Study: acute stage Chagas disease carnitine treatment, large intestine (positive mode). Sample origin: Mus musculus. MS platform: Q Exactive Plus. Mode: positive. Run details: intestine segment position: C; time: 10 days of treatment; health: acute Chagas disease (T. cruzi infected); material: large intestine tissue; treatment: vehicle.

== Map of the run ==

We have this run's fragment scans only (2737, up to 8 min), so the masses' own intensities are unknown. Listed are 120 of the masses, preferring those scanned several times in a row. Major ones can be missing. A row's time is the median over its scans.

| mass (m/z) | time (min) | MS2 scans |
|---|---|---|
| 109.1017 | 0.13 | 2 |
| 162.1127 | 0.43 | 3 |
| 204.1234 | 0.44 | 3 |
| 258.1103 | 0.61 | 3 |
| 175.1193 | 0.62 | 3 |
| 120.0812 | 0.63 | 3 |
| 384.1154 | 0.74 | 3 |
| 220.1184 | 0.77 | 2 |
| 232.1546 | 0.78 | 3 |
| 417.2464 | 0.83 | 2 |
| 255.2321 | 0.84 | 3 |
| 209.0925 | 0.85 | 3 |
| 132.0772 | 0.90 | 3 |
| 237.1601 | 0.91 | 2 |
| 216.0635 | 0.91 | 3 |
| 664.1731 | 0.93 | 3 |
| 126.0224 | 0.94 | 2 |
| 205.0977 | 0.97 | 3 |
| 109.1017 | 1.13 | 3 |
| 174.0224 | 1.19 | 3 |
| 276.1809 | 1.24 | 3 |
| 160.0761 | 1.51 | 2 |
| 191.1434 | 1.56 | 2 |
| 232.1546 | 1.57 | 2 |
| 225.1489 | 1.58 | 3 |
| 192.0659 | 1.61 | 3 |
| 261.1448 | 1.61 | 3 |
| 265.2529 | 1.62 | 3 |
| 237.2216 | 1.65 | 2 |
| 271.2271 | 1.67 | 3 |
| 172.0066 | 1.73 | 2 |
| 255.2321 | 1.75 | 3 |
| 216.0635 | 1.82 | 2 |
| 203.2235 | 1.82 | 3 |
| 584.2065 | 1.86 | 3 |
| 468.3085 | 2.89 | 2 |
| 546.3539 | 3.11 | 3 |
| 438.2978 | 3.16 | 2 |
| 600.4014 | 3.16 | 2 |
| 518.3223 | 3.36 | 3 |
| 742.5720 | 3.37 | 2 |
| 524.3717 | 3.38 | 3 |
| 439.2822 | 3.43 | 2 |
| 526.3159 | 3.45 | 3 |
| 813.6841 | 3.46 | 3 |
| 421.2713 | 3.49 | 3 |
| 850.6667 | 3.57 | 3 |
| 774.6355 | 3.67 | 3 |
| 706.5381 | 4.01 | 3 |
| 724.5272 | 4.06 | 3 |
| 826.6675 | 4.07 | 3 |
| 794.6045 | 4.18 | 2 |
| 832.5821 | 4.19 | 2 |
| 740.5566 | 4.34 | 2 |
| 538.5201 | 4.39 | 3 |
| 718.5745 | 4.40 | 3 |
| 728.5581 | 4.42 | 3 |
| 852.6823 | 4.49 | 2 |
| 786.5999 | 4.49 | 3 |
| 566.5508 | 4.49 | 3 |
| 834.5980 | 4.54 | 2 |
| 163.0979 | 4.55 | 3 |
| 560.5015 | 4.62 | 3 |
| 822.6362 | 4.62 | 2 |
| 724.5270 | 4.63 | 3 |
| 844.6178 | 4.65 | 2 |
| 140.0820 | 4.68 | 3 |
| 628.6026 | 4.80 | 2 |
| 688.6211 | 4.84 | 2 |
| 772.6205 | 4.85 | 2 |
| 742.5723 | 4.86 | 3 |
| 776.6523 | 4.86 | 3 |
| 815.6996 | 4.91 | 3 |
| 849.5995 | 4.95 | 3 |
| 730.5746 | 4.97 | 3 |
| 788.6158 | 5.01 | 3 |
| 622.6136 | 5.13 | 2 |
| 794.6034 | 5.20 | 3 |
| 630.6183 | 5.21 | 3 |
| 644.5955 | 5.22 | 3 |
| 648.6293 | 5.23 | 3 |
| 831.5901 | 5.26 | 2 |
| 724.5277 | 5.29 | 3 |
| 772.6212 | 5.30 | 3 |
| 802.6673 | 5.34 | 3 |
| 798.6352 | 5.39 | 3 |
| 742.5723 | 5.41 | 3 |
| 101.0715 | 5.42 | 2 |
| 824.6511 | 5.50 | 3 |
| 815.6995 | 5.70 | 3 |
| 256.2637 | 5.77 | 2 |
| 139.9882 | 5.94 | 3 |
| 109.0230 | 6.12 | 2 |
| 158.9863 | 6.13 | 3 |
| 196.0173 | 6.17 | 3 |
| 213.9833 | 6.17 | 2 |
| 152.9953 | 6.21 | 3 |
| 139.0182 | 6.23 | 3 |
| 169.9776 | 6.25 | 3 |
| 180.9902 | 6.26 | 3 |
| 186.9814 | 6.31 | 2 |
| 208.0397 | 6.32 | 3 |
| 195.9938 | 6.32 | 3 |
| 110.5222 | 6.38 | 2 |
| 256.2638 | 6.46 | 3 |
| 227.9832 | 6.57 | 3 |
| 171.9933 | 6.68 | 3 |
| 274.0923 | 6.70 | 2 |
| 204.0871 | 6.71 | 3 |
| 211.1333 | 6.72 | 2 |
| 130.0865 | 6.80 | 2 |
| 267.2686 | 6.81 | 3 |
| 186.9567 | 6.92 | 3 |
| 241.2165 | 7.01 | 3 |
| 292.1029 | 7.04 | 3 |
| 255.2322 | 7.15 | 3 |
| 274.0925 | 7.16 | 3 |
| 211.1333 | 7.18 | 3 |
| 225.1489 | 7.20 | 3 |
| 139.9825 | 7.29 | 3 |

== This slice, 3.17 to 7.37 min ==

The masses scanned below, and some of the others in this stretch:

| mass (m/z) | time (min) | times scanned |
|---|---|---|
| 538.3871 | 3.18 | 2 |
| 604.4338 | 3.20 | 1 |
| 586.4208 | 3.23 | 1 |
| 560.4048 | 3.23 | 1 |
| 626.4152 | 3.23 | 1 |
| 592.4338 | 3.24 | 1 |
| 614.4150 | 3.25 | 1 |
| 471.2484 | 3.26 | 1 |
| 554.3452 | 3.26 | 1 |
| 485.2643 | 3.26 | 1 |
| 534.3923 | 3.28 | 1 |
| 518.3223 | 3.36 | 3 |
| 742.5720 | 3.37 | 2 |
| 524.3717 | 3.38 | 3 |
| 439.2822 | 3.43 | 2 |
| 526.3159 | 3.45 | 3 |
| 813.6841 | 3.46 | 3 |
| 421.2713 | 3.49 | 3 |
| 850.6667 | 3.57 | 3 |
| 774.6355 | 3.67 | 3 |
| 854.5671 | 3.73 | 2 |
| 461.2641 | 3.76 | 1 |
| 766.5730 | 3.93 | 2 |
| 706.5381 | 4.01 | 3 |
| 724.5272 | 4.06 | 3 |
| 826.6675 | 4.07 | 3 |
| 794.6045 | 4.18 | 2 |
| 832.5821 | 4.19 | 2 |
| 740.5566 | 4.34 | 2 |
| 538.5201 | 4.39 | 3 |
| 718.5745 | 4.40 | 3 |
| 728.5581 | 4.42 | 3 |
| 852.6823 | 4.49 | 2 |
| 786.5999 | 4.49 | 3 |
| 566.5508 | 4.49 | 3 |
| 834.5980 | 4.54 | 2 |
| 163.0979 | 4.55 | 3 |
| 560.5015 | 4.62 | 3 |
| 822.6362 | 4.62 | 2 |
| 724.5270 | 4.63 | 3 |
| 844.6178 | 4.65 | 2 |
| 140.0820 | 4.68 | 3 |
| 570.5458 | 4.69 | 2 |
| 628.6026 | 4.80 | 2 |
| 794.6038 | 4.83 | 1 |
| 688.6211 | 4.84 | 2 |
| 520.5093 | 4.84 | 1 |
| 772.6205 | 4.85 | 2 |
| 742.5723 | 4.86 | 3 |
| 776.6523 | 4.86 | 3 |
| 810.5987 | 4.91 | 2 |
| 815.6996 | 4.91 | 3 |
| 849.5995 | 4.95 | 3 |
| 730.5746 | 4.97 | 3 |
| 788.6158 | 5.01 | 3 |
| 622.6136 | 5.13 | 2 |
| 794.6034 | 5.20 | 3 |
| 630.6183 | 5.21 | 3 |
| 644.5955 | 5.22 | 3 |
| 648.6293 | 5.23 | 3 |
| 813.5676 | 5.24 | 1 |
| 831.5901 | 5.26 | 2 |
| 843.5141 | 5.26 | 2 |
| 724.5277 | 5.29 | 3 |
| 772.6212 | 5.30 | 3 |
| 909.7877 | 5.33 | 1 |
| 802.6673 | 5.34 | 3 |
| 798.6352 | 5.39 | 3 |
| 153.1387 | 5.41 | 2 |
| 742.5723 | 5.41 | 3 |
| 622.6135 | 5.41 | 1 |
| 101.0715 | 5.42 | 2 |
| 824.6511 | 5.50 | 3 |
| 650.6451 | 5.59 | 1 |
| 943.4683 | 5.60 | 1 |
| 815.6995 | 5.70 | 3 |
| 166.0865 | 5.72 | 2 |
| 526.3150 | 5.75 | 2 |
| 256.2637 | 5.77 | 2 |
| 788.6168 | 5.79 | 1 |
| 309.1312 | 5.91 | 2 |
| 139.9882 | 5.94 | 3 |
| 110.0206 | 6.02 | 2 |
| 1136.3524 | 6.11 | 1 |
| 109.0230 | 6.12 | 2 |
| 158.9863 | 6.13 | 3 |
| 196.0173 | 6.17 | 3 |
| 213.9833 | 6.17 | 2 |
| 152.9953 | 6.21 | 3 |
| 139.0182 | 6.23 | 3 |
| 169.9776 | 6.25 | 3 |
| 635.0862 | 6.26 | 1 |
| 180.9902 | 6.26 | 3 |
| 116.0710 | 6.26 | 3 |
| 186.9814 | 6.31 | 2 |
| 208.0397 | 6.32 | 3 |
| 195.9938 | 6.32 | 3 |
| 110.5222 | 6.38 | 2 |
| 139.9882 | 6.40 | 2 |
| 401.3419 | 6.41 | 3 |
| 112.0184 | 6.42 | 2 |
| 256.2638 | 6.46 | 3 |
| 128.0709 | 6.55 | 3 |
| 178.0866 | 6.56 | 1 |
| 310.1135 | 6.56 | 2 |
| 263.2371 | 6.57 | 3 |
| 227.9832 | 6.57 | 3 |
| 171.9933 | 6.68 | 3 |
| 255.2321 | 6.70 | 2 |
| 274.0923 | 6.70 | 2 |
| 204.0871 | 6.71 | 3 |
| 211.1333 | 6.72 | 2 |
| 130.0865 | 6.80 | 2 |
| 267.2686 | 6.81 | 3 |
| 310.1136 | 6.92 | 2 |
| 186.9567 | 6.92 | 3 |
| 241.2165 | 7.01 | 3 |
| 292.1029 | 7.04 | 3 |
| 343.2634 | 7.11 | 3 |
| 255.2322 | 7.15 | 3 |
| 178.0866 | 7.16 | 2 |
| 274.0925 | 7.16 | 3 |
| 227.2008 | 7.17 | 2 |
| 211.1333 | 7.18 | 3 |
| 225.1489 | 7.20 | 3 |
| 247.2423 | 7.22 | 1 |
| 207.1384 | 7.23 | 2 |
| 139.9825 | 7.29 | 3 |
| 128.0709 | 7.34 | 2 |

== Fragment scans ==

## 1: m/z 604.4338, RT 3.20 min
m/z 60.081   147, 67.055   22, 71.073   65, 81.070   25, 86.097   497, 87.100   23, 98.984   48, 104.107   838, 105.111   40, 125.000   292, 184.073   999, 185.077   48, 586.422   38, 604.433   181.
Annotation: Fragments are those of a lysophosphatidylcholine. Mass fits LPC 24:2, C32H62NO7P, as [M+H]+.

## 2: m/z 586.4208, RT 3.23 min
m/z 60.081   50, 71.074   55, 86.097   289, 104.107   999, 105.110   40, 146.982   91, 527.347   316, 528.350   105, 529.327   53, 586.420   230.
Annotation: Probably LPC O-22:1, C30H62NO6P, as [M+Na]+.

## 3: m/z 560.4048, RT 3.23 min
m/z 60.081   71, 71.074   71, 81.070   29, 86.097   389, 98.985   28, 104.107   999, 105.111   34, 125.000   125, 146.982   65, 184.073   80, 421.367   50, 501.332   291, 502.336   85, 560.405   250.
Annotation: C30H59NO6P+; most likely C30H58NO6P as [M+H]+. No structure assigned. Likely class: Glycerophospholipids.

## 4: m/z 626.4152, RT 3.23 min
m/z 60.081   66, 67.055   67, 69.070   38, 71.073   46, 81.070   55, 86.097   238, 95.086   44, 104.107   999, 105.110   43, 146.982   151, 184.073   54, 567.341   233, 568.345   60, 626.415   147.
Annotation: Elutes with scan 1, and the two masses fit one molecule, C32H62NO7P, as [M+H]+ there and [M+Na]+ here. A weak lead: LPC 24:2, C32H62NO7P, [M+Na]+.

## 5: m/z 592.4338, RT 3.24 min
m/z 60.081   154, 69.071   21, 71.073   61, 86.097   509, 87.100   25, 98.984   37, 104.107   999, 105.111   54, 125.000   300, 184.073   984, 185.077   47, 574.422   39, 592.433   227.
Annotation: LPC 23:1, C31H62NO7P, [M+H]+; lysophosphatidylcholine by its class-specific fragments.

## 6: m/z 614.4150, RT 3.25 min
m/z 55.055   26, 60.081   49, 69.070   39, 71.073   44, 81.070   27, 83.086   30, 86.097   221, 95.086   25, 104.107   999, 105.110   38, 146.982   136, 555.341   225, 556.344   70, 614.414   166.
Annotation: Elutes with scan 5, and the two masses fit one molecule, C31H62NO7P, as [M+H]+ there and [M+Na]+ here. A weak lead: LPC 23:1, C31H62NO7P, [M+Na]+.

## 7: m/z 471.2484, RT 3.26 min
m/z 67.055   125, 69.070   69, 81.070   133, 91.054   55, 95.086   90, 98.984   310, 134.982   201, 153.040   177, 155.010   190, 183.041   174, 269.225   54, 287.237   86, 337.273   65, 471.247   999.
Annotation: C22H41NaO7P+; most likely C22H41O7P as [M+Na]+. No structure assigned.
Ranked candidates for C22H41O7P [M+Na]+: 0.48 CCCCCC=CCC=CCCCCCCCC(=O)OCC(O)COP(=O)(O)OC | 0.04 CCCCCC=CCC=CCCCCCCCC(=O)OC(CO)COP(=O)(O)OC (in silico) | 0.48 none of these

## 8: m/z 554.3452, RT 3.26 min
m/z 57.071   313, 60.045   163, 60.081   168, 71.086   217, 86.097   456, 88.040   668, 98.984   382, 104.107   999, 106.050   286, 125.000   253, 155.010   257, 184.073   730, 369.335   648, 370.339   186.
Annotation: A weak lead: LPS 20:0, C26H52NO9P, [M+H]+.

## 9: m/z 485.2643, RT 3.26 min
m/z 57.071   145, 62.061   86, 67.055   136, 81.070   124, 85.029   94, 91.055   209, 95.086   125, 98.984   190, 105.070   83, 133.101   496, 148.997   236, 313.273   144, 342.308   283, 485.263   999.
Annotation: C23H43NaO7P+; most likely C23H43O7P as [M+Na]+. No structure assigned. A better scan would help confirm this.
Ranked candidates for C23H43O7P [M+Na]+: 0.32 CCCCCC=CCC=CCCCCCCCC(=O)OCC(O)COP(=O)(O)OCC | 0.68 none of these

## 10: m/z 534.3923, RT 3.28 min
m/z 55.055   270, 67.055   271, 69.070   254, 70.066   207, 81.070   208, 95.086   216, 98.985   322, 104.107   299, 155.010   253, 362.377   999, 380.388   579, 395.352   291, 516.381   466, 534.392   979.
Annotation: A weak lead: LPC O-20:2, C28H56NO6P, [M+H]+.

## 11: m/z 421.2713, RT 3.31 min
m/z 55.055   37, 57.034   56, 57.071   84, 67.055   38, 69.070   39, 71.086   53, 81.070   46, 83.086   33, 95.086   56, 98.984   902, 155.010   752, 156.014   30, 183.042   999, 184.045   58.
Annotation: Tentative composition C21H42O6P+.

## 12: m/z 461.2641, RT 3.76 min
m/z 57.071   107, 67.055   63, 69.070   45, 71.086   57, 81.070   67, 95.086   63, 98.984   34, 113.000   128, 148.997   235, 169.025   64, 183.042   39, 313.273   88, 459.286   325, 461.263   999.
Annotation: C21H43NaO7P+; most likely C21H43O7P as [M+Na]+. No structure assigned. Likely class: Glycerophospholipids.
Ranked candidates for C21H43O7P [M+Na]+: 0.47 CCCCCCCCCCCCCCCC(=O)OCC(O)COP(=O)(O)OCC | 0.22 CCCCCCCCCCCCCCCC(=O)OCC(O)COP(=O)(OC)OC | 0.31 none of these

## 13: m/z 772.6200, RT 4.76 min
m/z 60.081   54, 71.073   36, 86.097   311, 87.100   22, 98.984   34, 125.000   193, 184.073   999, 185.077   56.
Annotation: Level 3: PC O-36:2 | C44H86NO7P | [M+H]+.

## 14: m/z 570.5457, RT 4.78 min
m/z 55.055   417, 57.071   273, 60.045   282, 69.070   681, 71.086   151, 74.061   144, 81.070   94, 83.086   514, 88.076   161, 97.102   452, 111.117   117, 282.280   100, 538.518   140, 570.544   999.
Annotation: Ion formula C35H72NO4+; adduct and structure open.

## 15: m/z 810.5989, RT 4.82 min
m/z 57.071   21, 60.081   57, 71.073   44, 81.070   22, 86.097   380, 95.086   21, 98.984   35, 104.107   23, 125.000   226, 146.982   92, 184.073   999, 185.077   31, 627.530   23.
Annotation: C46H85NO8P+; most likely C46H84NO8P as [M+H]+. No structure assigned. Likely class: Glycerophospholipids.

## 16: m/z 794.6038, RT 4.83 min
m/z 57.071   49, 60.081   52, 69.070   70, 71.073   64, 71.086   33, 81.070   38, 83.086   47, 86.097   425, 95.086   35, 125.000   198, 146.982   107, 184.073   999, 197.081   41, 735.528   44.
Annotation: Comes out with scan 13, and together they fit one molecule, C44H86NO7P, as [M+H]+ there and [M+Na]+ here. So this ion is probably C44H86NNaO7P+.

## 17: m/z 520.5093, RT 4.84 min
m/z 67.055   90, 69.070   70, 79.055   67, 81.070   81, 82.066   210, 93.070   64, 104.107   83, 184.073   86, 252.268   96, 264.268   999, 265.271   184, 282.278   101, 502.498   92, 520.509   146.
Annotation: Cer 18:1;O2/16:0, C34H67NO3, [M+H-H2O]+; ceramide by its class-specific fragments.

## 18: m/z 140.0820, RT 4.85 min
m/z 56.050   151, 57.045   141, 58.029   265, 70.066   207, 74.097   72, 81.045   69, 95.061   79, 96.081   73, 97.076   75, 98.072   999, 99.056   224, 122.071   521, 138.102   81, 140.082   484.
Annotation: C6H10N3O+; most likely C6H9N3O as [M+H]+. No structure assigned.

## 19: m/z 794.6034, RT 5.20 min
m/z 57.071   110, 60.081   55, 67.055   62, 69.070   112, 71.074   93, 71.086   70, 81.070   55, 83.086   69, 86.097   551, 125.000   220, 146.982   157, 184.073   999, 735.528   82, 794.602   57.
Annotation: Tentative composition C44H86NNaO7P+. Likely class: Glycerophospholipids. Another ion of the same compound would help confirm this.

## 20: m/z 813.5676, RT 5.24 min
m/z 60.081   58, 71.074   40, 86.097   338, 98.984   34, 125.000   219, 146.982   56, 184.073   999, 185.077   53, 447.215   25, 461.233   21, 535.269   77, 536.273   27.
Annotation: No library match. No formula scored well. Fragments with one fitting formula: 86.097 C5H12N+, 60.081 C3H10N+.

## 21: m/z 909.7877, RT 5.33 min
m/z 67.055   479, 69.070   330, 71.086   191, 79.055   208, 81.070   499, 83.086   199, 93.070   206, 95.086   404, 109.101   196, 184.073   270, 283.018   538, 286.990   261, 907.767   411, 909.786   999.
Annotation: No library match. No formula scored well. Fragments with one fitting formula: 95.086 C7H11+, 81.070 C6H9+, 79.055 C6H7+, 69.070 C5H9+, 67.055 C5H7+.

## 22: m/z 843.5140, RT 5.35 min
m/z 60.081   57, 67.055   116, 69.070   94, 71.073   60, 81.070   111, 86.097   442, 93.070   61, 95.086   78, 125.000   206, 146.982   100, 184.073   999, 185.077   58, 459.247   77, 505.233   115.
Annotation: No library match. No formula scored well. Fragments with one fitting formula: 95.086 C7H11+, 86.097 C5H12N+, 81.070 C6H9+, 69.070 C5H9+, 67.055 C5H7+.

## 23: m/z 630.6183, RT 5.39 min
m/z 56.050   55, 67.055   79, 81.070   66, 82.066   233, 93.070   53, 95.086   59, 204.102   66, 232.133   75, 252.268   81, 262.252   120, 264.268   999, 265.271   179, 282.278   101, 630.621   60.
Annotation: ceramide; Cer 18:1;O2/24:1; C42H81NO3; [M+H-H2O]+. Double-bond positions are not determined.

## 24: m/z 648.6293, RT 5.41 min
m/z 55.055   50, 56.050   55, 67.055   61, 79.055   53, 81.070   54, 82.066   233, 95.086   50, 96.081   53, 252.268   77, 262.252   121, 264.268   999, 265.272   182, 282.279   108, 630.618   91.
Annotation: Elutes with scan 23, and together they fit one molecule, C42H81NO3, as [M+H-H2O]+ there and [M+H]+ here. [M+H]+ of Cer 18:1;O2/24:1, C42H81NO3 (rule-based lipid annotation).

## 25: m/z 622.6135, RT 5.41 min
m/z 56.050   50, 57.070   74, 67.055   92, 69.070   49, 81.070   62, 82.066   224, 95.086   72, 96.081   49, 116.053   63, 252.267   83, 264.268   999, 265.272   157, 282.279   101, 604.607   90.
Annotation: Cer 18:1;O2/22:0, C40H79NO3, [M+H]+; ceramide by its class-specific fragments. Double-bond positions are not determined.

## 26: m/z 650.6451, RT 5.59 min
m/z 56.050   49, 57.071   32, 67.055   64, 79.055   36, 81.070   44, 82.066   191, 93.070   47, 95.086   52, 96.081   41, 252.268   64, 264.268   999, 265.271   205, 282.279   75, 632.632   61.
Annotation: Level 3: Cer 18:1;O2/24:0 | C42H83NO3 | [M+H]+.

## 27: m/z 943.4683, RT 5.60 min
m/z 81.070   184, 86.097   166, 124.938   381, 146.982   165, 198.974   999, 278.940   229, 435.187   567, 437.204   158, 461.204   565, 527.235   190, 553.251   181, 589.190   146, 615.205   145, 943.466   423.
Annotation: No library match. No formula scored well. Fragments with one fitting formula: 86.097 C5H12N+, 81.070 C6H9+. Possible markers: 86.097 (leucine or isoleucine immonium).

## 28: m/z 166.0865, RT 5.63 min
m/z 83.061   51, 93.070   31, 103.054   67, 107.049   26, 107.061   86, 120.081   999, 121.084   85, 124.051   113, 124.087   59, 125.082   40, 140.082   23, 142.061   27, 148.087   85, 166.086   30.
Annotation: C9H12NO2+; most likely C9H11NO2 as [M+H]+. No structure assigned.

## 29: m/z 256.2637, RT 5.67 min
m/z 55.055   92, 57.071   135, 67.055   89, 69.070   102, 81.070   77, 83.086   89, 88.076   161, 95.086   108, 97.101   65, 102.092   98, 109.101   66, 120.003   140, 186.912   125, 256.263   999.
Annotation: Ion formula C16H34NO+; adduct and structure open.

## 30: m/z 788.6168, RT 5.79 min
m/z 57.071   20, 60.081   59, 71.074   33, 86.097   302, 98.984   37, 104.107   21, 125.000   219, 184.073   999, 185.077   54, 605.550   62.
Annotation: Level 3: PC 36:1 | C44H86NO8P | [M+H]+.

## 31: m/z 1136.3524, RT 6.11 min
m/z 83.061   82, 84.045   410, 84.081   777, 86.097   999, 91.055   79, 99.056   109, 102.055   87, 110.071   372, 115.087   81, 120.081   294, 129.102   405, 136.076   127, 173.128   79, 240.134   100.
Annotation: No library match. No formula scored well. Fragments with one fitting formula: 120.081 C8H10N+, 110.071 C5H8N3+, 86.097 C5H12N+, 84.081 C5H10N+, 84.045 C4H6NO+. Possible markers: 120.081 (phenylalanine immonium), 110.071 (histidine immonium), 86.097 (leucine or isoleucine immonium).

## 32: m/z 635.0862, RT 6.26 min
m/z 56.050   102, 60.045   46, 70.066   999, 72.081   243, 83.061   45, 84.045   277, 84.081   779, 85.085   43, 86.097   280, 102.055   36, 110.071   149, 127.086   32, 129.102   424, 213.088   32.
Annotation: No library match. No formula scored well. Fragments with one fitting formula: 86.097 C5H12N+, 84.081 C5H10N+, 84.045 C4H6NO+, 72.081 C4H10N+, 70.066 C4H8N+. Possible markers: 86.097 (leucine or isoleucine immonium), 84.081 (lysine or pipecolate immonium), 84.045 (glutamate or glutamine fragment).

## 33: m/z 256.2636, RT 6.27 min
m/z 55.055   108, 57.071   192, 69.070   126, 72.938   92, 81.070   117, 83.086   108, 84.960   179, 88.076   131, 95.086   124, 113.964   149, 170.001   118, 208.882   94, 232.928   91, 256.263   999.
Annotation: Ion formula C16H34NO+; adduct and structure open.

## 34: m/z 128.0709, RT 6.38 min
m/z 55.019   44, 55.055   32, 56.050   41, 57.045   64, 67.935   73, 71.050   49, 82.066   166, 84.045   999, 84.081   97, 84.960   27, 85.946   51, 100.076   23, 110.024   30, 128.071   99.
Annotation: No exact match. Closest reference: 5-aminopentanoate, NCCCCC(=O)O ([M+H-H2O]+ 100.0757), shifted by +27.9949 (+CO). Ion formula C6H10NO2+. The formula is firmer than the structure.

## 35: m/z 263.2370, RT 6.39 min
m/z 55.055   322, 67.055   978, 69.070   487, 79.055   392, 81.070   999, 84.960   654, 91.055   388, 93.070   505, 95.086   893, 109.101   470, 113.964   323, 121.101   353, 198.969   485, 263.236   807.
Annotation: Ion formula C18H31O+; adduct and structure open.

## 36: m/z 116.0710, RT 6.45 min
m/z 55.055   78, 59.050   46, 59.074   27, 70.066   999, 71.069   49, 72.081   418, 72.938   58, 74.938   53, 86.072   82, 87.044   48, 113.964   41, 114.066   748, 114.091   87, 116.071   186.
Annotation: C5H10NO2+; most likely C5H9NO2 as [M+H]+. No structure assigned. Likely class: Carboxylic acids and derivatives.
Ranked candidates for C5H9NO2 [M+H]+: 0.48 Proline, O=C(O)C1CCCN1 | 0.04 2-imino-3-methylbutanoic acid, CC(C)C(=N)C(=O)O | 0.03 2-(prop-1-enylamino)acetic acid, CC=CNCC(=O)O | 0.45 none of these

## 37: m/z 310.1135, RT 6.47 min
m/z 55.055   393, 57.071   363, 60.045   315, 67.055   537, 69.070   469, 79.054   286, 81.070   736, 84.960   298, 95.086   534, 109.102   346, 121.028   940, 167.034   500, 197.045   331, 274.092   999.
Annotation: C11H20NO9+; most likely C11H19NO9 as [M+H]+. No structure assigned. Likely class: Organooxygen compounds.

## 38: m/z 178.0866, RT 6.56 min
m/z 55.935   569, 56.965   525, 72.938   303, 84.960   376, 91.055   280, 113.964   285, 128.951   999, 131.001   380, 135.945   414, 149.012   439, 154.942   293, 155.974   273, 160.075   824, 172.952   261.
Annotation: Tentative composition C10H12NO2+. A better scan would help confirm this. Much of the strong signal is not assigned to this ion.

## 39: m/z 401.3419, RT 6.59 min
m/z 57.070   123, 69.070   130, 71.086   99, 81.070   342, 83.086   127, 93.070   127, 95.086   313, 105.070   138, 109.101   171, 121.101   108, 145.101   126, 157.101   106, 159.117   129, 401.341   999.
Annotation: C27H45O2+; most likely C27H44O2 as [M+H]+. No structure assigned. Likely class: Steroids and steroid derivatives.

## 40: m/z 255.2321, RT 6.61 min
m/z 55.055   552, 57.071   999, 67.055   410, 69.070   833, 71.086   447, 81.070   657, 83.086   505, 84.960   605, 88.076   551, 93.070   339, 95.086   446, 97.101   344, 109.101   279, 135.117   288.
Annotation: Ion formula C16H31O2+; adduct and structure open.

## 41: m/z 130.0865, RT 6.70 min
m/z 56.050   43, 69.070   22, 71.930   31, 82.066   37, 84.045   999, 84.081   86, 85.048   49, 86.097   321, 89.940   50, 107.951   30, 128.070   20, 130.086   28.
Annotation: Ion formula C6H12NO2+; adduct and structure open.

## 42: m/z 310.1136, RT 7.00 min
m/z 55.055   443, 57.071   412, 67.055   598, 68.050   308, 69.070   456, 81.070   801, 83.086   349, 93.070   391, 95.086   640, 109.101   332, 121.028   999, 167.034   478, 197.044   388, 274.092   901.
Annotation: C11H20NO9+; most likely C11H19NO9 as [M+H]+. No structure assigned. Likely class: Organooxygen compounds.

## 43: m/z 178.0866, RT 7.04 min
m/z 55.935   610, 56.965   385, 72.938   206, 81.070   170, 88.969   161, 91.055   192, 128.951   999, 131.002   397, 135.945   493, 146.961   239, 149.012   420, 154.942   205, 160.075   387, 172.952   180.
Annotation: Tentative composition C10H12NO2+. This spectrum alone may not be enough to confirm it. Much of the strong signal is not assigned to this ion.

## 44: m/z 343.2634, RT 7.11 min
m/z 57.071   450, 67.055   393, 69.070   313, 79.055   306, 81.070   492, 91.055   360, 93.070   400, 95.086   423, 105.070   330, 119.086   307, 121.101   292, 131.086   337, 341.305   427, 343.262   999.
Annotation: Ion formula C23H35O2+; adduct and structure open. Likely class: Fatty Acyls.

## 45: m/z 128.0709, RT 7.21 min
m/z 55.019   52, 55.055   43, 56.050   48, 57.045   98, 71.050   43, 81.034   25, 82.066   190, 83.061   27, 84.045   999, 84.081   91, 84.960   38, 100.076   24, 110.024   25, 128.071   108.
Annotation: Level 3: related to the [M+H-H2O]+ ion of 5-aminopentanoate, NCCCCC(=O)O, with +CO (+27.9949 Da). Ion formula C6H10NO2+. The link is tentative.

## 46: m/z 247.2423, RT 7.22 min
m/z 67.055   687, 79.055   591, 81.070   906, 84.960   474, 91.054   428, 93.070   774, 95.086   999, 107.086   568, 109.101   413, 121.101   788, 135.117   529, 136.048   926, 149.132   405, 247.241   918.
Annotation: Ion formula C18H31+; adduct and structure open.

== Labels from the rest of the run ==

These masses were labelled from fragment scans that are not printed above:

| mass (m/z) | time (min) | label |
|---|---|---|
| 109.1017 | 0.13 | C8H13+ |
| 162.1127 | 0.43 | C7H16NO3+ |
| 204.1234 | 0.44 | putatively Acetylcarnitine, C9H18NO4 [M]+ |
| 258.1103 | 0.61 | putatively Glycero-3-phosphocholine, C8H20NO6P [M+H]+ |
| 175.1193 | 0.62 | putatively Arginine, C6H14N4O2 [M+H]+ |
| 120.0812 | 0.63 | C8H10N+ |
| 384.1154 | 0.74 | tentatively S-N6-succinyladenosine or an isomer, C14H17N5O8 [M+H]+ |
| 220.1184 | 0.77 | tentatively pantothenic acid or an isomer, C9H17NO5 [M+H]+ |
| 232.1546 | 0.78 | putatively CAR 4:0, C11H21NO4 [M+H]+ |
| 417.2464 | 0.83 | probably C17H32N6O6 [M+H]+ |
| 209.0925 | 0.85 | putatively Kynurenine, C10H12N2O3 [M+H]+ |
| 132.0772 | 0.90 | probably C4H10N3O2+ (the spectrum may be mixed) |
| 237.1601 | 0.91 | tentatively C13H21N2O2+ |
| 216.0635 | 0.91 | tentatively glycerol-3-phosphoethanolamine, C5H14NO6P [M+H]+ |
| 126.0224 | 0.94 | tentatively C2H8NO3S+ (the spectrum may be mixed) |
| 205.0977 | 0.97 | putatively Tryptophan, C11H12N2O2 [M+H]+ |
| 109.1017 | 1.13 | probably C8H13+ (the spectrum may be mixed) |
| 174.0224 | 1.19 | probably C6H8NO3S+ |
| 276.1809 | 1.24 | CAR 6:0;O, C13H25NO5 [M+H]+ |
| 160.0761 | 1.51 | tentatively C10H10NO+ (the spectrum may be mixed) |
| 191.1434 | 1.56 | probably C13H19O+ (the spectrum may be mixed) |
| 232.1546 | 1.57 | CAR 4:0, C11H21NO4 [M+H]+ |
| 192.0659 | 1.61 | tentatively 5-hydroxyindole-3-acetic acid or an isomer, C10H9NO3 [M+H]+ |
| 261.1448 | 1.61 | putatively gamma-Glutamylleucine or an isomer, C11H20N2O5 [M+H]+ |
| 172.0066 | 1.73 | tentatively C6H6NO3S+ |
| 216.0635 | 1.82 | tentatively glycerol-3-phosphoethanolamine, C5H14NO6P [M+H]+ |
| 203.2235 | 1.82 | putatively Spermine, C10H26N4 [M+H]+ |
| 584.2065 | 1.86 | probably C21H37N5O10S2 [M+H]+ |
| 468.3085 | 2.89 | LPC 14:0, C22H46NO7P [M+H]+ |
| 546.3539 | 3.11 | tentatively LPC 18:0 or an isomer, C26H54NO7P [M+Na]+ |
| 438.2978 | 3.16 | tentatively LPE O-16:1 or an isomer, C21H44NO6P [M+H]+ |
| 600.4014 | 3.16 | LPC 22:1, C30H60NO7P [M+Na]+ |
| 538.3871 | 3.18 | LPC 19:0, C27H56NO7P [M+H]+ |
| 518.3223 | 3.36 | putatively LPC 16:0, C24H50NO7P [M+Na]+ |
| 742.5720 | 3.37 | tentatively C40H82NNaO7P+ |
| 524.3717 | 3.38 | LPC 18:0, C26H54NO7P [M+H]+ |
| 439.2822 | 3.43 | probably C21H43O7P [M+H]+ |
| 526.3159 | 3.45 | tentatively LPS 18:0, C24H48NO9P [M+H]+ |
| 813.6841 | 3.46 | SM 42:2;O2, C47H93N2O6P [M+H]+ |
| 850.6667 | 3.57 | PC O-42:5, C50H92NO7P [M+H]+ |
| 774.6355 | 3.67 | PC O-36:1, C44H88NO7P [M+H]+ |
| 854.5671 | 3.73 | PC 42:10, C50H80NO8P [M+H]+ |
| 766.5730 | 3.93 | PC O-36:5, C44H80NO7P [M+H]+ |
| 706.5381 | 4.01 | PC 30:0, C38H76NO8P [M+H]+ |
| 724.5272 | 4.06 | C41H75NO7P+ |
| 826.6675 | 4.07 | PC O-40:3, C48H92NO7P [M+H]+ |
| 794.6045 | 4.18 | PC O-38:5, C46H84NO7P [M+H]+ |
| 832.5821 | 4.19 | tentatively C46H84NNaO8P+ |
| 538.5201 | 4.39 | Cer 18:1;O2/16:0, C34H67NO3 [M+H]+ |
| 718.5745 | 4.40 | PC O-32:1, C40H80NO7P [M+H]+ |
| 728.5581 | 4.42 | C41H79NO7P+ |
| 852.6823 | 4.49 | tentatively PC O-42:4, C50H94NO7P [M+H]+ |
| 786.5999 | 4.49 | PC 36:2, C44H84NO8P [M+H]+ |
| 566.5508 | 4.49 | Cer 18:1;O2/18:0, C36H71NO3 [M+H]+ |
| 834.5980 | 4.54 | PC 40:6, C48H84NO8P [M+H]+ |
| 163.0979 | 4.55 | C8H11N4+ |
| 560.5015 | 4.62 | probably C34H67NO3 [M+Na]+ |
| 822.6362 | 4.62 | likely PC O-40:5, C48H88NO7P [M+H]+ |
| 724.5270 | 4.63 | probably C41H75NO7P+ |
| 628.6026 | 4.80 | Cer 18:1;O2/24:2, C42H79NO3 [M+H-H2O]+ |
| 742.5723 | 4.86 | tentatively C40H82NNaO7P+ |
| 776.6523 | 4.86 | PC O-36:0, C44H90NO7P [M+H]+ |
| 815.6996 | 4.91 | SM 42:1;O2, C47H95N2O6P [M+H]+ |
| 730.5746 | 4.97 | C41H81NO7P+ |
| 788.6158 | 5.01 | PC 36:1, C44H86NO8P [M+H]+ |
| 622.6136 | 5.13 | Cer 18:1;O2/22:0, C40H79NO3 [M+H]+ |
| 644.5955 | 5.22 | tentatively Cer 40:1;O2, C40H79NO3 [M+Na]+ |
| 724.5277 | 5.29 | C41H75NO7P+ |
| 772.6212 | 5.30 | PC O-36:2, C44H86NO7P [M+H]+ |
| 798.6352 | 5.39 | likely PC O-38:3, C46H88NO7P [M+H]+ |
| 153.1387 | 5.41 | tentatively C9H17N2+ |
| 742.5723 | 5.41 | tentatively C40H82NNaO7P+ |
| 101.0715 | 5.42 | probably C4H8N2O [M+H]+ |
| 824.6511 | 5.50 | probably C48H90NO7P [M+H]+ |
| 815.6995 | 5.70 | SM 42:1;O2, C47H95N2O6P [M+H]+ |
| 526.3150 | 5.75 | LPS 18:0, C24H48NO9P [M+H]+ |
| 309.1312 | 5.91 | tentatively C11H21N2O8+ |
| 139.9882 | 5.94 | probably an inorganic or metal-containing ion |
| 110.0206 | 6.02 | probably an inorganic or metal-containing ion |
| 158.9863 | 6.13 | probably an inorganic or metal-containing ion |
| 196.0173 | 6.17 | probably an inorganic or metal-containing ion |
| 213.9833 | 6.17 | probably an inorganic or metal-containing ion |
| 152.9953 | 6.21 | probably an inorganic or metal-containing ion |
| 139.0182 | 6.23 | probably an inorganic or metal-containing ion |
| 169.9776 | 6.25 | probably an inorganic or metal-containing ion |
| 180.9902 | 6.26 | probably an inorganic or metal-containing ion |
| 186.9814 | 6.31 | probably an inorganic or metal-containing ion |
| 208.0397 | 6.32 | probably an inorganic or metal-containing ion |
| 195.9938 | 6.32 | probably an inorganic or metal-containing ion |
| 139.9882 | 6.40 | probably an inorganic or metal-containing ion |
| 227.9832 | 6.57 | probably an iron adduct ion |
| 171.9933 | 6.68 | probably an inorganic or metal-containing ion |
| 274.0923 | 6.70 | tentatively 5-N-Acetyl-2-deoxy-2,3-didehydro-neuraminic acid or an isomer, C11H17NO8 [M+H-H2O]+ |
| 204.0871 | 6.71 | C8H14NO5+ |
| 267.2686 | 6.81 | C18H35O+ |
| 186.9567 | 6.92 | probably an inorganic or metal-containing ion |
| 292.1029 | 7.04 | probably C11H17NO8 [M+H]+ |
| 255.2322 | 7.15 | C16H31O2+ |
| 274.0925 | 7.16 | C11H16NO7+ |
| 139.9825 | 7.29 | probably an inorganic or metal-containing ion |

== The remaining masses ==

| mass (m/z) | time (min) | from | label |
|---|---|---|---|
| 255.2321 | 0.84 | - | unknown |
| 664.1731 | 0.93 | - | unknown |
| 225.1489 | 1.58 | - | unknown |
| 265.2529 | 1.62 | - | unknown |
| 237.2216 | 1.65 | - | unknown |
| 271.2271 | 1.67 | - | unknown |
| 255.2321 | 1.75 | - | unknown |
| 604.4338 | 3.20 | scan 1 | LPC 24:2, C32H62NO7P [M+H]+ |
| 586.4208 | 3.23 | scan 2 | likely LPC O-22:1, C30H62NO6P [M+Na]+ |
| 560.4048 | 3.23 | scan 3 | probably C30H58NO6P [M+H]+ |
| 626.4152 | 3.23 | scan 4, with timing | probably [M+Na]+ of the molecule that gives 604.4338 (LPC 24:2) |
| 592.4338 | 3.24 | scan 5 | LPC 23:1, C31H62NO7P [M+H]+ |
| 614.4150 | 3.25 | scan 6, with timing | probably [M+Na]+ of the molecule that gives 592.4338 (LPC 23:1) |
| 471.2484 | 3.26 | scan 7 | probably C22H41O7P [M+Na]+ |
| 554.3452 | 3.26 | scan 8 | tentatively LPS 20:0, C26H52NO9P [M+H]+ |
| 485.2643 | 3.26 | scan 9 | probably C23H43O7P [M+Na]+ |
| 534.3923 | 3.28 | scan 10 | tentatively LPC O-20:2, C28H56NO6P [M+H]+ |
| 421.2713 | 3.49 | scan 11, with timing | probably [M+H-H2O]+ of the molecule that gives 439.2822 (C21H43O7P) |
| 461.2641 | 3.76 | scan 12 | probably C21H43O7P [M+Na]+ |
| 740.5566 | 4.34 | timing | probably [M+Na]+ of the molecule that gives 718.5745 (PC O-32:1) |
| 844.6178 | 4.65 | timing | probably [M+Na]+ of the molecule that gives 822.6362 (likely PC O-40:5) |
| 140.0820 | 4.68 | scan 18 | probably C6H9N3O [M+H]+ |
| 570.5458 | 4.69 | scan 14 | C35H72NO4+ |
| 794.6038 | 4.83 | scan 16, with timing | probably [M+Na]+ of the molecule that gives 772.6205 (PC O-36:2) |
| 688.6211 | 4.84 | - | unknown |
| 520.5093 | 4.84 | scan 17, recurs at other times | Cer 18:1;O2/16:0, C34H67NO3 [M+H-H2O]+ (perhaps background, or a peak's tail) |
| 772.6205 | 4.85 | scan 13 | PC O-36:2, C44H86NO7P [M+H]+ |
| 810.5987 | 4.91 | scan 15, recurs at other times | probably C46H84NO8P [M+H]+ (perhaps background, or a peak's tail) |
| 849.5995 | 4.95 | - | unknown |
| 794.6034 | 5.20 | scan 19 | tentatively C44H86NNaO7P+ |
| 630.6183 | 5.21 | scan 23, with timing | probably [M+H-H2O]+ of the molecule that gives 648.6293 (Cer 18:1;O2/24:1) |
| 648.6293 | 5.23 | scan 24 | Cer 18:1;O2/24:1, C42H81NO3 [M+H]+ |
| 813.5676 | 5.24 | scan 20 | unknown |
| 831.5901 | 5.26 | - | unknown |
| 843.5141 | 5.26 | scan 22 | unknown |
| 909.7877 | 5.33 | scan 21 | unknown |
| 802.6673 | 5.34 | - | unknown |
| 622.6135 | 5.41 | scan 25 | Cer 18:1;O2/22:0, C40H79NO3 [M+H]+ |
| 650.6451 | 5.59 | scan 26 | Cer 18:1;O2/24:0, C42H83NO3 [M+H]+ |
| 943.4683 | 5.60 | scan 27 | unknown |
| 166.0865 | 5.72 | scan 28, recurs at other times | probably C9H11NO2 [M+H]+ (perhaps background, or a peak's tail) |
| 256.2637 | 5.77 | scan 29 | C16H34NO+ |
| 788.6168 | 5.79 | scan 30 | PC 36:1, C44H86NO8P [M+H]+ |
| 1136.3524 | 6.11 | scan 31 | unknown |
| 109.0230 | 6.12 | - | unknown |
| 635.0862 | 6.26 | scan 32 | unknown |
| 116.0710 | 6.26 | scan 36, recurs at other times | probably C5H9NO2 [M+H]+ (perhaps background, or a peak's tail) |
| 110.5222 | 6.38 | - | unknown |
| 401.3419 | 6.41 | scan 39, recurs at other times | probably C27H44O2 [M+H]+ (perhaps background, or a peak's tail) |
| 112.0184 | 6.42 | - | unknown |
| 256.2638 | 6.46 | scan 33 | C16H34NO+ |
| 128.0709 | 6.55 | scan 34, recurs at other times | C6H10NO2+ (perhaps background, or a peak's tail) |
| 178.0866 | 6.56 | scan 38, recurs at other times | tentatively C10H12NO2+ (the spectrum may be mixed) (perhaps background, or a peak's tail) |
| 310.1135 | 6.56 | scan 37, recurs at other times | probably C11H19NO9 [M+H]+ (perhaps background, or a peak's tail) |
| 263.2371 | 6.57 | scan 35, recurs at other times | C18H31O+ (perhaps background, or a peak's tail) |
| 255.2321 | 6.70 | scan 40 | C16H31O2+ |
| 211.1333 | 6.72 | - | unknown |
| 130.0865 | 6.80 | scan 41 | C6H12NO2+ |
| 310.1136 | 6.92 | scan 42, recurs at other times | probably C11H19NO9 [M+H]+ (perhaps background, or a peak's tail) |
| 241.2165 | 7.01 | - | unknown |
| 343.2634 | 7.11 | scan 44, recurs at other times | C23H35O2+ (perhaps background, or a peak's tail) |
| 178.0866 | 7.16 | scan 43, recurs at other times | tentatively C10H12NO2+ (the spectrum may be mixed) (perhaps background, or a peak's tail) |
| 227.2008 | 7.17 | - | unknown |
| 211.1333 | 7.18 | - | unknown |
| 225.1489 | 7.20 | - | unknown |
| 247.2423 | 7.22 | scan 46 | C18H31+ |
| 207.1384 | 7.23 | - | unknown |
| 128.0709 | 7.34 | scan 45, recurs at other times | C6H10NO2+ (perhaps background, or a peak's tail) |

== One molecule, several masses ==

- At 3.20 min, 2 masses probably come from one molecule, LPC 24:2 (C32H62NO7P): 604.4338 [M+H]+ and 626.4152 [M+Na]+.
- At 3.24 min, 2 masses probably come from one molecule, LPC 23:1 (C31H62NO7P): 592.4338 [M+H]+ and 614.4150 [M+Na]+.
- At 3.43 min, 2 masses probably come from one molecule, C21H43O7P: 439.2822 [M+H]+ and 421.2713 [M+H-H2O]+.
- At 4.40 min, 2 masses probably come from one molecule, PC O-32:1 (C40H80NO7P): 718.5745 [M+H]+ and 740.5566 [M+Na]+.
- At 4.62 min, 2 masses probably come from one molecule, likely PC O-40:5 (C48H88NO7P): 822.6362 [M+H]+ and 844.6178 [M+Na]+.
- At 4.85 min, 2 masses probably come from one molecule, PC O-36:2 (C44H86NO7P): 772.6205 [M+H]+ and 794.6038 [M+Na]+.
- At 5.23 min, 2 masses probably come from one molecule, Cer 18:1;O2/24:1 (C42H81NO3): 648.6293 [M+H]+ and 630.6183 [M+H-H2O]+.